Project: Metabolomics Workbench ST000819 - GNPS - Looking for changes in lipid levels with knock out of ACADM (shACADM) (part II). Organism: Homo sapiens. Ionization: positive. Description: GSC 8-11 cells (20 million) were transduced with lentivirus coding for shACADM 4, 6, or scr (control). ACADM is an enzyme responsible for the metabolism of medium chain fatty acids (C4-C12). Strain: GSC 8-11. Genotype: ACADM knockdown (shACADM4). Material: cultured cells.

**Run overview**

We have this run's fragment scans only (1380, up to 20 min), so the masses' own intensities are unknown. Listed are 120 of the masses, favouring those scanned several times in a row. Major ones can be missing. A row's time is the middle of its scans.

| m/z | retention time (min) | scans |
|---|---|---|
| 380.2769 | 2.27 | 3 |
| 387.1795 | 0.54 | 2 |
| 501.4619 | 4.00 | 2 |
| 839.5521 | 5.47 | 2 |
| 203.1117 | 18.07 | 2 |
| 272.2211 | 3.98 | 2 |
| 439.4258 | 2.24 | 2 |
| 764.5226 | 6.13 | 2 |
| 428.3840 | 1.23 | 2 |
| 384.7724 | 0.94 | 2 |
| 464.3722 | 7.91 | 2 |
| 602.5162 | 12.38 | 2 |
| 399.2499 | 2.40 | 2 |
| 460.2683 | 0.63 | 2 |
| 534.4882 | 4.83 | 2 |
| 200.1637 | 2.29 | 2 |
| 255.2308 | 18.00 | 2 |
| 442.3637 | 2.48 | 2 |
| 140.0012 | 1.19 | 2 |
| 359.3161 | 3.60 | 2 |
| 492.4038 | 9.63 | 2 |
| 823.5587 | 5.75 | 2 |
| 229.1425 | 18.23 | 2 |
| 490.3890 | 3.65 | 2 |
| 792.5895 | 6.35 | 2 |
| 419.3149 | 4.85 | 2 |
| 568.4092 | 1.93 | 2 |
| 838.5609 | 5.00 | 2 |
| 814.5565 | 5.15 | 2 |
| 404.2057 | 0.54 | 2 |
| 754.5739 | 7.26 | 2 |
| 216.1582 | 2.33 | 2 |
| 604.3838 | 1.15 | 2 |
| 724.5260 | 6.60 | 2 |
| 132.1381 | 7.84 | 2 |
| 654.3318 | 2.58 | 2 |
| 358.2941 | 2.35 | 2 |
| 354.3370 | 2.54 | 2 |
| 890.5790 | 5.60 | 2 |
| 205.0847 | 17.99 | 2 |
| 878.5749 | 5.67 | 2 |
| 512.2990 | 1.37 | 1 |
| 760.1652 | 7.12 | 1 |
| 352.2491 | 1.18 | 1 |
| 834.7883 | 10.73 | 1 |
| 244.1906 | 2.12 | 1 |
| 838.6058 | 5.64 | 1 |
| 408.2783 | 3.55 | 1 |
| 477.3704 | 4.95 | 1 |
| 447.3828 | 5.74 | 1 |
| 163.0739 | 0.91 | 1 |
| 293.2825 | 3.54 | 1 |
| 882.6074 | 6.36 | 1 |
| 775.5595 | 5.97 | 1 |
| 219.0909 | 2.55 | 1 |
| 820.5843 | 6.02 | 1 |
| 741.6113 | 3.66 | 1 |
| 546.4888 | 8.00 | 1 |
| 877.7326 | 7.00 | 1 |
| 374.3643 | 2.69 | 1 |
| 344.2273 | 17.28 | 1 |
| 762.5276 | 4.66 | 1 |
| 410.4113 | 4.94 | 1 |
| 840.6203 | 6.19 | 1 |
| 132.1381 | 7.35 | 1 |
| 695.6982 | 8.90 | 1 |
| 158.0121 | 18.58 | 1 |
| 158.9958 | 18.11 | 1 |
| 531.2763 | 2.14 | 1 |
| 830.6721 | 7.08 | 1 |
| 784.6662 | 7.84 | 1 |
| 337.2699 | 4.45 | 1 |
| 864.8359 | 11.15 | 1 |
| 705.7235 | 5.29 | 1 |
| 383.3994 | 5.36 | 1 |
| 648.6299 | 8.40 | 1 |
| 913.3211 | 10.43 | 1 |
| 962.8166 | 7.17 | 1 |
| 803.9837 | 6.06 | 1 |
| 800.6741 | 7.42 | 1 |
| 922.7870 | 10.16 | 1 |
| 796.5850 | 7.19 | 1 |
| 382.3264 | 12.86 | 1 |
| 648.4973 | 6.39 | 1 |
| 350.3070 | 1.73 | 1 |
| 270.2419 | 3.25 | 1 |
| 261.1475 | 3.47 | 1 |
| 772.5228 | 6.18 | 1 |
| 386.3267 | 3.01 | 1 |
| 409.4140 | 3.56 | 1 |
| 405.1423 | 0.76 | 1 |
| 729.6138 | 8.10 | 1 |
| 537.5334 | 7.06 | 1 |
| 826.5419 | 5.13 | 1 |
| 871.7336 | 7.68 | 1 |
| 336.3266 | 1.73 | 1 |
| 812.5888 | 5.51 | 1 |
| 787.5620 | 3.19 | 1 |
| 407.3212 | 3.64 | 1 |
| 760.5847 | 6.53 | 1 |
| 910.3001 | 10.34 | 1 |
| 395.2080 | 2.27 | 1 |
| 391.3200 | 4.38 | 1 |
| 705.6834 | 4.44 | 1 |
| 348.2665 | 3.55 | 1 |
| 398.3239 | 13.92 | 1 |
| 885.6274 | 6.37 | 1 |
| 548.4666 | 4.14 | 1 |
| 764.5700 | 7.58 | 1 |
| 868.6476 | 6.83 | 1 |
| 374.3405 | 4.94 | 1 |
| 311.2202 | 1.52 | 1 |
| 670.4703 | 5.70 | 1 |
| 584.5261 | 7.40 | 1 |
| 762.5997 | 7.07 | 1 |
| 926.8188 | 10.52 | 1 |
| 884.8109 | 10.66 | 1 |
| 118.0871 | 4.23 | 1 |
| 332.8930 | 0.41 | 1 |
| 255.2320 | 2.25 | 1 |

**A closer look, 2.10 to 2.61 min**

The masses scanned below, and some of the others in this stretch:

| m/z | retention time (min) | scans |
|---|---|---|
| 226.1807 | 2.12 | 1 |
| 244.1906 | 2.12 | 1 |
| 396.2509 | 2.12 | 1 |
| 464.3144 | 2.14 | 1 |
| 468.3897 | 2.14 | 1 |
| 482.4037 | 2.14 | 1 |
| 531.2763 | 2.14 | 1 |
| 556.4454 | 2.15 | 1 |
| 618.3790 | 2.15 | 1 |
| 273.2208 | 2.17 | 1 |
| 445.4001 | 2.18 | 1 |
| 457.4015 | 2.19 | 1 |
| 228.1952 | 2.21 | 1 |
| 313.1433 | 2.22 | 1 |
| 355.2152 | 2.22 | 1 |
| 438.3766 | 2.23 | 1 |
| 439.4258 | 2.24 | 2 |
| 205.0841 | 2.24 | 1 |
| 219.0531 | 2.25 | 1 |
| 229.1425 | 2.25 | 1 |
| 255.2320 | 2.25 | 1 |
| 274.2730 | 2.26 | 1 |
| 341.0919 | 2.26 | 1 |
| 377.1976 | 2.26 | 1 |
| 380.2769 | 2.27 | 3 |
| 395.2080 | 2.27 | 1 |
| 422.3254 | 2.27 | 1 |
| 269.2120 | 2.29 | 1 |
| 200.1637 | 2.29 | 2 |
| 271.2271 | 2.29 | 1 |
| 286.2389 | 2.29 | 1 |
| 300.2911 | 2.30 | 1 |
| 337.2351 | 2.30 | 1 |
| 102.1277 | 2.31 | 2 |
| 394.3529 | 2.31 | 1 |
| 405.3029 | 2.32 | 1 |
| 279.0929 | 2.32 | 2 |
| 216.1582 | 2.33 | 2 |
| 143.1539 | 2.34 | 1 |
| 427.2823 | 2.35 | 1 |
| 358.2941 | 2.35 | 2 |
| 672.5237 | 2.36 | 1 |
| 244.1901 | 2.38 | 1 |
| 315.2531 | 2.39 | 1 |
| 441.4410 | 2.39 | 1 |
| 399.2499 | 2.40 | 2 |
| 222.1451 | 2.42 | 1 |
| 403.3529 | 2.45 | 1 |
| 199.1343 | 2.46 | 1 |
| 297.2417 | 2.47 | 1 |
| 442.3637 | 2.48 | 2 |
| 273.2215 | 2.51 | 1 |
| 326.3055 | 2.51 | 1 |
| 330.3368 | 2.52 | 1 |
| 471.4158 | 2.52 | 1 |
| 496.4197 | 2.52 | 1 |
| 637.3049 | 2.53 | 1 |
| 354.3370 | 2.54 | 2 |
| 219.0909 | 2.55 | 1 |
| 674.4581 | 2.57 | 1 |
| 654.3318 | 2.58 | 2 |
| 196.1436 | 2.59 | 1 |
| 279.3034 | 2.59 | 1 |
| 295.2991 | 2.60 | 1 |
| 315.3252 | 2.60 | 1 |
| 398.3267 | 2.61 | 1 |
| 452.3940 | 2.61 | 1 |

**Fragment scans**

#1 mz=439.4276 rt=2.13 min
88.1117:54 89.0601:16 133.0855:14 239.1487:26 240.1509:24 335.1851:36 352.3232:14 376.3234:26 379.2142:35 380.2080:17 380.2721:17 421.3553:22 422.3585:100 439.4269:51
Low-mass fragments fit 89.0601 C4H9O2+, 88.1117 C5H14N+. Possible markers: 89.0601 (polyethylene glycol unit).

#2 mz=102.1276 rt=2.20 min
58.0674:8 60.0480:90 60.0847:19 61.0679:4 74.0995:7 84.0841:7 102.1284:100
Best ion formula, uncertain: C6H16N+.

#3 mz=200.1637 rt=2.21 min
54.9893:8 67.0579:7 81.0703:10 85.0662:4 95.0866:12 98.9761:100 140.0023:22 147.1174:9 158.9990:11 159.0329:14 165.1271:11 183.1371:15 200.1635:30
Best ion formula, uncertain: C11H22NO2+. The call may need more than this one scan. Some main peaks are unassigned, so the spectrum may be mixed.

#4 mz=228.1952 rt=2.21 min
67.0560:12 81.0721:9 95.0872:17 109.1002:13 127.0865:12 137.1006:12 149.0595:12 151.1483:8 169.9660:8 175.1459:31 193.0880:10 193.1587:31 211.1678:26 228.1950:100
Precursor loses NH3 to 211.1678, H2O + NH3 to 193.1587. Low-mass fragments fit 151.1483 C11H19+.

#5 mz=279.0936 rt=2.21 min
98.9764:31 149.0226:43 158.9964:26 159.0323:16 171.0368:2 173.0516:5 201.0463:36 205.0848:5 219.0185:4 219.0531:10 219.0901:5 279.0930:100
The ion is C18H16OP+.

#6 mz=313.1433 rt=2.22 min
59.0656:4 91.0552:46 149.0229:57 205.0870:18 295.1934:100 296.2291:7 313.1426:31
The ion is C19H21O4+. Estimated probability 0.98. Class: Benzene and substituted derivatives. A better scan would help confirm this.
Peaks: 91.0552 = C7H7+; 149.0229 = C8H5O3+; 205.0870 = C12H13O3+; 313.1426 = precursor

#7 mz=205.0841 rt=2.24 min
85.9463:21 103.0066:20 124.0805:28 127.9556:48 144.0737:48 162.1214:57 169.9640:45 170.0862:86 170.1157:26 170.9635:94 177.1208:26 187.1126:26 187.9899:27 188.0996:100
Unassigned.

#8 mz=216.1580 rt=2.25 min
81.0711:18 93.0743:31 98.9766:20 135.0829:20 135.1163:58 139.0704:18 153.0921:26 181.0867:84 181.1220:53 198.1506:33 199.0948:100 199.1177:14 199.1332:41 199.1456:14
Precursor loses H2O + NH3 to 181.1220.

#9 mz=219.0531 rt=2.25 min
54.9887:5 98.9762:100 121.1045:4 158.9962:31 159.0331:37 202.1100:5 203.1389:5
Reads as metal adduct ion. Estimated probability 0.60.

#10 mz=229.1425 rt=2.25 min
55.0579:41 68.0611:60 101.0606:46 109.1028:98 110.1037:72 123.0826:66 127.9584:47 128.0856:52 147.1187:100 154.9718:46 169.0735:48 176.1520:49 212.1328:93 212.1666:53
Low-mass fragments fit 101.0606 C5H9O2+.

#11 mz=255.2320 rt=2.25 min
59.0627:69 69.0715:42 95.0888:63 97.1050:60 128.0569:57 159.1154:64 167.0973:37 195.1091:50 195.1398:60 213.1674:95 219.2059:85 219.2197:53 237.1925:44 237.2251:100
Best ion formula, uncertain: C16H31O2+.

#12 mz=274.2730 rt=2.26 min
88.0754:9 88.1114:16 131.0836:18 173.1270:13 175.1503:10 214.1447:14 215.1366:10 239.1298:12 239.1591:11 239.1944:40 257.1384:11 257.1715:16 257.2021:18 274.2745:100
Best ion formula, uncertain: C16H36NO2+.

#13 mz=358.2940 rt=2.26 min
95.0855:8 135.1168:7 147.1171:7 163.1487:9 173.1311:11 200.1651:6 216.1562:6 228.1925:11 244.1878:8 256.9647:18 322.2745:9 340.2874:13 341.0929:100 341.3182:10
Low-mass fragments fit 147.1171 C11H15+, 135.1168 C10H15+, 95.0855 C7H11+.

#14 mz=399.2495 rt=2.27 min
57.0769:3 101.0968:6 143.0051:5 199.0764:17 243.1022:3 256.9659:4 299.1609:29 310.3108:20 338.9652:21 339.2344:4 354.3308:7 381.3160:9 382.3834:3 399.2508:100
[M+H]+ of C18H39O7P; best candidate, uncertain: Tri(butoxyethyl)phosphate, CCCCOCCOP(=O)(OCCOCCCC)OCCOCCCC.

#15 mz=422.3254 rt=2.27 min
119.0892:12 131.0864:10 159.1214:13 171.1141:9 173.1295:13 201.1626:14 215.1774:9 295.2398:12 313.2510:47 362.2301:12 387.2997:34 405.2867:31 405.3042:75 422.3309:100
Low-mass fragments fit 131.0864 C10H11+.

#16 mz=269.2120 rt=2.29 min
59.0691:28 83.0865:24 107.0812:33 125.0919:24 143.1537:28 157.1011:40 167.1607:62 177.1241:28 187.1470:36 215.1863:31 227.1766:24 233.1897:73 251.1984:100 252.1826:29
Precursor loses 2 H2O to 233.1897. Low-mass fragments fit 83.0865 C6H11+.

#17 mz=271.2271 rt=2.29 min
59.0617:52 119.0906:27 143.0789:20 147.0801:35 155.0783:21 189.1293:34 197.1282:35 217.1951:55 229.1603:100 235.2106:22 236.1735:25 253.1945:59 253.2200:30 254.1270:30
Best ion formula, uncertain: C16H31O3+.

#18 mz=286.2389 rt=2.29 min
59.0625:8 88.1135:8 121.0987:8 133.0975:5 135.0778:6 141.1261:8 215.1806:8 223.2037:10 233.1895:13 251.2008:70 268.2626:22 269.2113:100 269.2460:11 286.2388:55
Tentative formulas, best first: C16H32NO3+ 0.76. If right, neutral C16H31NO3, [M+H]+. Assuming C16H32NO3+: assigned product ions: 269.2113 C16H29O3+, 251.2008 C16H27O2+, 233.1895 C16H25O+, 215.1806 C16H23+. Precursor loses NH3 to 269.2113, H2O + NH3 to 251.2008.

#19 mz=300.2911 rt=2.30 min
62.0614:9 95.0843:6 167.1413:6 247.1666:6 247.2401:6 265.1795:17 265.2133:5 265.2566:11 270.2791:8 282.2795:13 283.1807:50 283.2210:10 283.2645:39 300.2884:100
[M+H]+ of C18H37NO2; a weak lead is Palmitoylethanolamide, CCCCCCCCCCCCCCCC(=O)NCCO or something close to it.

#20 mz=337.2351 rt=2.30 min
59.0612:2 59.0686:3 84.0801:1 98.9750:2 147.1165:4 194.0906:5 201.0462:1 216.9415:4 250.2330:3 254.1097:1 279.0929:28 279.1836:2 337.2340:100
The ion is C18H34NaO4+. Another ion of the same compound would help confirm this.

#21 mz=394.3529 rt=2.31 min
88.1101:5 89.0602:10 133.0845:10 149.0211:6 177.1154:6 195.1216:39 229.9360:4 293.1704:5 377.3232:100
Best ion formula, uncertain: C21H48NO5+. The call may need more than this one scan.

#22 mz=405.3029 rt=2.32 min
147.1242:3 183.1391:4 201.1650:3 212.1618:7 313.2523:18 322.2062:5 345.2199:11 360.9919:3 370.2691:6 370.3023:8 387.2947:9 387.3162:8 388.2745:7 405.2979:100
Precursor loses NH3 to 388.2745. Low-mass fragments fit 147.1242 C5H15N4O+.

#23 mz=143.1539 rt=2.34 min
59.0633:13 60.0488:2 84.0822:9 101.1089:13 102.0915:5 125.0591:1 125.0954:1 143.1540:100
Best ion formula, uncertain: C8H19N2+. The call may need more than this one scan.

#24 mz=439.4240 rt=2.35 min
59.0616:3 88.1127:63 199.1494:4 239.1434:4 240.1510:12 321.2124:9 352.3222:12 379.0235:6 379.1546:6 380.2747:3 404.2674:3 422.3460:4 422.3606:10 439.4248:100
Best ion formula, uncertain: C27H55N2O2+. Estimated probability 0.54.
Peaks: 88.1127 = C5H14N+; 352.3222 = C22H42NO2+ (loss of C5H13N); 439.4248 = precursor

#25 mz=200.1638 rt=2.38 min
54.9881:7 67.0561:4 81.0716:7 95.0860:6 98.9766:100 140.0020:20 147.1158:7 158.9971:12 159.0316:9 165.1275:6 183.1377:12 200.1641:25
Best ion formula, uncertain: C11H22NO2+. The call may need more than this one scan. Some main peaks are unassigned, so the spectrum may be mixed.

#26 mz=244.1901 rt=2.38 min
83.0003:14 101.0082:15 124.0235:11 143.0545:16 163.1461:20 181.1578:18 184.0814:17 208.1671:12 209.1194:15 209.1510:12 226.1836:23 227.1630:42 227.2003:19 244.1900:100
Best ion formula, uncertain: C13H26NO3+. A better scan would help confirm this.

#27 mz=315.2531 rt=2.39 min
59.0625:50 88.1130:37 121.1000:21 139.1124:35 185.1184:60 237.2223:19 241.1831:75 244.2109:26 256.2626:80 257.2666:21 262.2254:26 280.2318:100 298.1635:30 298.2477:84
Low-mass fragments fit 139.1124 C9H15O+, 88.1130 C5H14N+.

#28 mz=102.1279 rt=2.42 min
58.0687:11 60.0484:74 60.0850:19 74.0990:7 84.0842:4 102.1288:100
Best ion formula, uncertain: C6H16N+.

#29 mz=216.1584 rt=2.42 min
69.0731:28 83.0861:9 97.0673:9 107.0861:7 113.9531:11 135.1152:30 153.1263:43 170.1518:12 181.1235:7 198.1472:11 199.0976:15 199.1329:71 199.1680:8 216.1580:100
The ion is C11H22NO3+. A better scan would help confirm this.

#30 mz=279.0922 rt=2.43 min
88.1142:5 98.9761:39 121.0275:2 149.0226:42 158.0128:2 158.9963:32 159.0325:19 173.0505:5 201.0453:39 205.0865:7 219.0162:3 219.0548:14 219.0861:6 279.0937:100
Reads as metal adduct ion. Estimated probability 0.56.

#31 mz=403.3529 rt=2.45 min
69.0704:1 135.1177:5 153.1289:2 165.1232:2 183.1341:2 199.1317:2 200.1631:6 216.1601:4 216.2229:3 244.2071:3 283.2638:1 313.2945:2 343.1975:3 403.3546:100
Low-mass fragments fit 165.1232 C6H17N2O3+, 135.1177 C10H15+, 69.0704 C5H9+.

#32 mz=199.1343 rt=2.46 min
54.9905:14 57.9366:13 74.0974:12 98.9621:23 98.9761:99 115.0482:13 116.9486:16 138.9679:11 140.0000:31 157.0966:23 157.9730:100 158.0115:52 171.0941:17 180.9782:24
Low-mass fragments fit 74.0974 C4H12N+.

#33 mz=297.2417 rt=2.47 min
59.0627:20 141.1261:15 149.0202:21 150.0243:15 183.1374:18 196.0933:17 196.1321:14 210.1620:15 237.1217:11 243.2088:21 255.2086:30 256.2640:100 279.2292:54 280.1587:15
Precursor loses 3 H2O to 243.2088.

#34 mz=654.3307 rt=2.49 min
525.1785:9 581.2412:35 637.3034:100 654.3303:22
[M+NH4]+ of C33H50O8P2; best candidate, uncertain: CC(C)(C)c1ccc(OP2(=O)OCC3(CO2)COP(=O)(Oc2ccc(C(C)(C)C)cc2C(C)(C)C)OC3)c(C(C)(C)C)c1. Estimated probability 0.63.
Chance of each structure for C33H50O8P2 [M+NH4]+: CC(C)(C)c1ccc(OP2(=O)OCC3(CO2)COP(=O)(Oc2ccc(C(C)(C)C)cc2C(C)(C)C)OC3)c(C(C)(C)C)c1 63%; not listed 37%
Peaks: 525.1785 = C25H35O8P2+; 581.2412 = C29H43O8P2+ (loss of C4H11N); 637.3034 = C33H51O8P2+ (loss of NH3); 654.3303 = precursor

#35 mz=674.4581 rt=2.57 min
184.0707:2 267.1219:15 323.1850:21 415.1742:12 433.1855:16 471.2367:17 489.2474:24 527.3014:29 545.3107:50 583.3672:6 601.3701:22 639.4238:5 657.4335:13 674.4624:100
Likely CC(C)(C)c1cc(CCC(=O)OCC(CO)(CO)COC(=O)CCc2cc(C(C)(C)C)c(O)c(C(C)(C)C)c2)cc(C(C)(C)C)c1O (C39H60O8, [M+NH4]+). Estimated probability 0.71. Class: Benzene and substituted derivatives.
Chance of each structure for C39H60O8 [M+NH4]+: CC(C)(C)c1cc(CCC(=O)OCC(CO)(CO)COC(=O)CCc2cc(C(C)(C)C)c(O)c(C(C)(C)C)c2)cc(C(C)(C)C)c1O 71%; not listed 29%
Peaks: 267.1219 = C14H19O5+; 323.1850 = C18H27O5+; 433.1855 = C23H29O8+; 489.2474 = C27H37O8+; 545.3107 = C31H45O8+; 601.3701 = C35H53O8+ (loss of C4H11N); 639.4238 = C39H59O7+ (loss of H2O + NH3); 657.4335 = C39H61O8+ (loss of NH3); 674.4624 = precursor

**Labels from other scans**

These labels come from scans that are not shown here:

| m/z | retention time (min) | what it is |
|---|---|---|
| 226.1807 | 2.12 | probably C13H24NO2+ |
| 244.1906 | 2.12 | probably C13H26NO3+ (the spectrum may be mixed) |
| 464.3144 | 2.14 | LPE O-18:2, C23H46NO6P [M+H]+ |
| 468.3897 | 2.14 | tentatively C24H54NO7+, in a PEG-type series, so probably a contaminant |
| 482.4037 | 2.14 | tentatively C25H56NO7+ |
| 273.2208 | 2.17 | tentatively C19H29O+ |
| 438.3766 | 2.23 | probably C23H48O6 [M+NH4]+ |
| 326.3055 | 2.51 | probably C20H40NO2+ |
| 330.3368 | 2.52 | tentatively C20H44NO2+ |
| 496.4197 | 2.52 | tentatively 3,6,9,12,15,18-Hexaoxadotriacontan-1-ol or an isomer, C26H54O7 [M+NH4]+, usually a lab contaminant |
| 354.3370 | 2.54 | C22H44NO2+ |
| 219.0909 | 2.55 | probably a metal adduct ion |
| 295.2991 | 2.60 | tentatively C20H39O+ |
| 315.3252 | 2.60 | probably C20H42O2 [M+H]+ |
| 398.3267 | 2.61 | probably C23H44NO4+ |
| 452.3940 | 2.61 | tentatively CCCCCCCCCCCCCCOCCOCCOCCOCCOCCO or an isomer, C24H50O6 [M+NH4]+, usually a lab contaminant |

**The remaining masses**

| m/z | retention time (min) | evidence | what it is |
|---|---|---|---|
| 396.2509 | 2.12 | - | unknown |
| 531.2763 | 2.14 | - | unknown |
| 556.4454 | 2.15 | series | probably an ethoxylated polymer, one of a series with steps of C2H4O |
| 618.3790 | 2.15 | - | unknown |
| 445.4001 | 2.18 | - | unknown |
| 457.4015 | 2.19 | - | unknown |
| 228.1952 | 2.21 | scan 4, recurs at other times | unknown (perhaps background, or a peak's tail) |
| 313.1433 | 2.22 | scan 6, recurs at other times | probably C19H21O4+ (perhaps background, or a peak's tail) |
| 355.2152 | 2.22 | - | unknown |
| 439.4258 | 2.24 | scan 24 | tentatively C27H55N2O2+ |
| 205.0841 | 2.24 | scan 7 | unknown |
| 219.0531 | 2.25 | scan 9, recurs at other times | probably a metal adduct ion (perhaps background, or a peak's tail) |
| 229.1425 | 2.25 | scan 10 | unknown |
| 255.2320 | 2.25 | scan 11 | tentatively C16H31O2+ |
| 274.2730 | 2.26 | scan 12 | tentatively C16H36NO2+ |
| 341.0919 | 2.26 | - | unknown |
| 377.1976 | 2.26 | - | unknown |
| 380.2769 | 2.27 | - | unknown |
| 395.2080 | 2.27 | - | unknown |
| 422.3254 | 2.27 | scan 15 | unknown |
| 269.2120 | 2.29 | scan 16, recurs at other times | unknown (perhaps background, or a peak's tail) |
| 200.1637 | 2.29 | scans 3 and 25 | tentatively C11H22NO2+ (the spectrum may be mixed) |
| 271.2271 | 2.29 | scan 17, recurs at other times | tentatively C16H31O3+ (perhaps background, or a peak's tail) |
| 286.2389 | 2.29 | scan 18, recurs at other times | unknown (perhaps background, or a peak's tail) |
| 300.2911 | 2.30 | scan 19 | tentatively Palmitoylethanolamide or an isomer, C18H37NO2 [M+H]+ |
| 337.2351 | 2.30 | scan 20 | probably C18H34NaO4+ |
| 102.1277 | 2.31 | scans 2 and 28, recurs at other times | tentatively C6H16N+ (perhaps background, or a peak's tail) |
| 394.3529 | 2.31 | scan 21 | tentatively C21H48NO5+ |
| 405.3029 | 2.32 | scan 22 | unknown |
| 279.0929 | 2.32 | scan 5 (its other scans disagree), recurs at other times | probably C18H16OP+ (perhaps background, or a peak's tail) |
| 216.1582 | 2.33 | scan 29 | probably C11H22NO3+ |
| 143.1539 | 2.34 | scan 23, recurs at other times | tentatively C8H19N2+ (perhaps background, or a peak's tail) |
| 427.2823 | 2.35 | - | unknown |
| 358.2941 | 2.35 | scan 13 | unknown |
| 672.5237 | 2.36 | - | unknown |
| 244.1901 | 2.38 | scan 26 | tentatively C13H26NO3+ |
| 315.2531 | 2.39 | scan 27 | unknown |
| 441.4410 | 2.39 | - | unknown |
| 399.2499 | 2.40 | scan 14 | tentatively Tri(butoxyethyl)phosphate, C18H39O7P [M+H]+, usually a lab contaminant |
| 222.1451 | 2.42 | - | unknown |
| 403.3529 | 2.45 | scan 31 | unknown |
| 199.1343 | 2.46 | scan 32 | unknown |
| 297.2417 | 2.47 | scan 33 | unknown |
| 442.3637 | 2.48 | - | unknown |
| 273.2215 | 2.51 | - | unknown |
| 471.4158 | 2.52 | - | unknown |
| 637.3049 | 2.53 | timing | probably [M+H]+ of the molecule that gives 654.3318 (C33H50O8P2), usually a lab contaminant |
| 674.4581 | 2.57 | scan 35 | likely CC(C)(C)c1cc(CCC(=O)OCC(CO)(CO)COC(=O)CCc2cc(C(C)(C)C)c(O)c(C(C)(C)C)c2)cc(C(C)(C)C)c1O, C39H60O8 [M+NH4]+, usually a lab contaminant |
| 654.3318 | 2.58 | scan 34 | tentatively CC(C)(C)c1ccc(OP2(=O)OCC3(CO2)COP(=O)(Oc2ccc(C(C)(C)C)cc2C(C)(C)C)OC3)c(C(C)(C)C)c1, C33H50O8P2 [M+NH4]+, usually a lab contaminant |
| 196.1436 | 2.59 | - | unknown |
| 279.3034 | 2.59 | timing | probably [M+H-2H2O]+ of the molecule that gives 315.3252 (C20H42O2) |

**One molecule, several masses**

- At 2.58 min, 2 masses probably come from one molecule, tentatively CC(C)(C)c1ccc(OP2(=O)OCC3(CO2)COP(=O)(Oc2ccc(C(C)(C)C)cc2C(C)(C)C)OC3)c(C(C)(C)C)c1 (C33H50O8P2), usually a lab contaminant: 654.3318 [M+NH4]+ and 637.3049 [M+H]+.
- At 2.60 min, 2 masses probably come from one molecule, C20H42O2: 315.3252 [M+H]+ and 279.3034 [M+H-2H2O]+.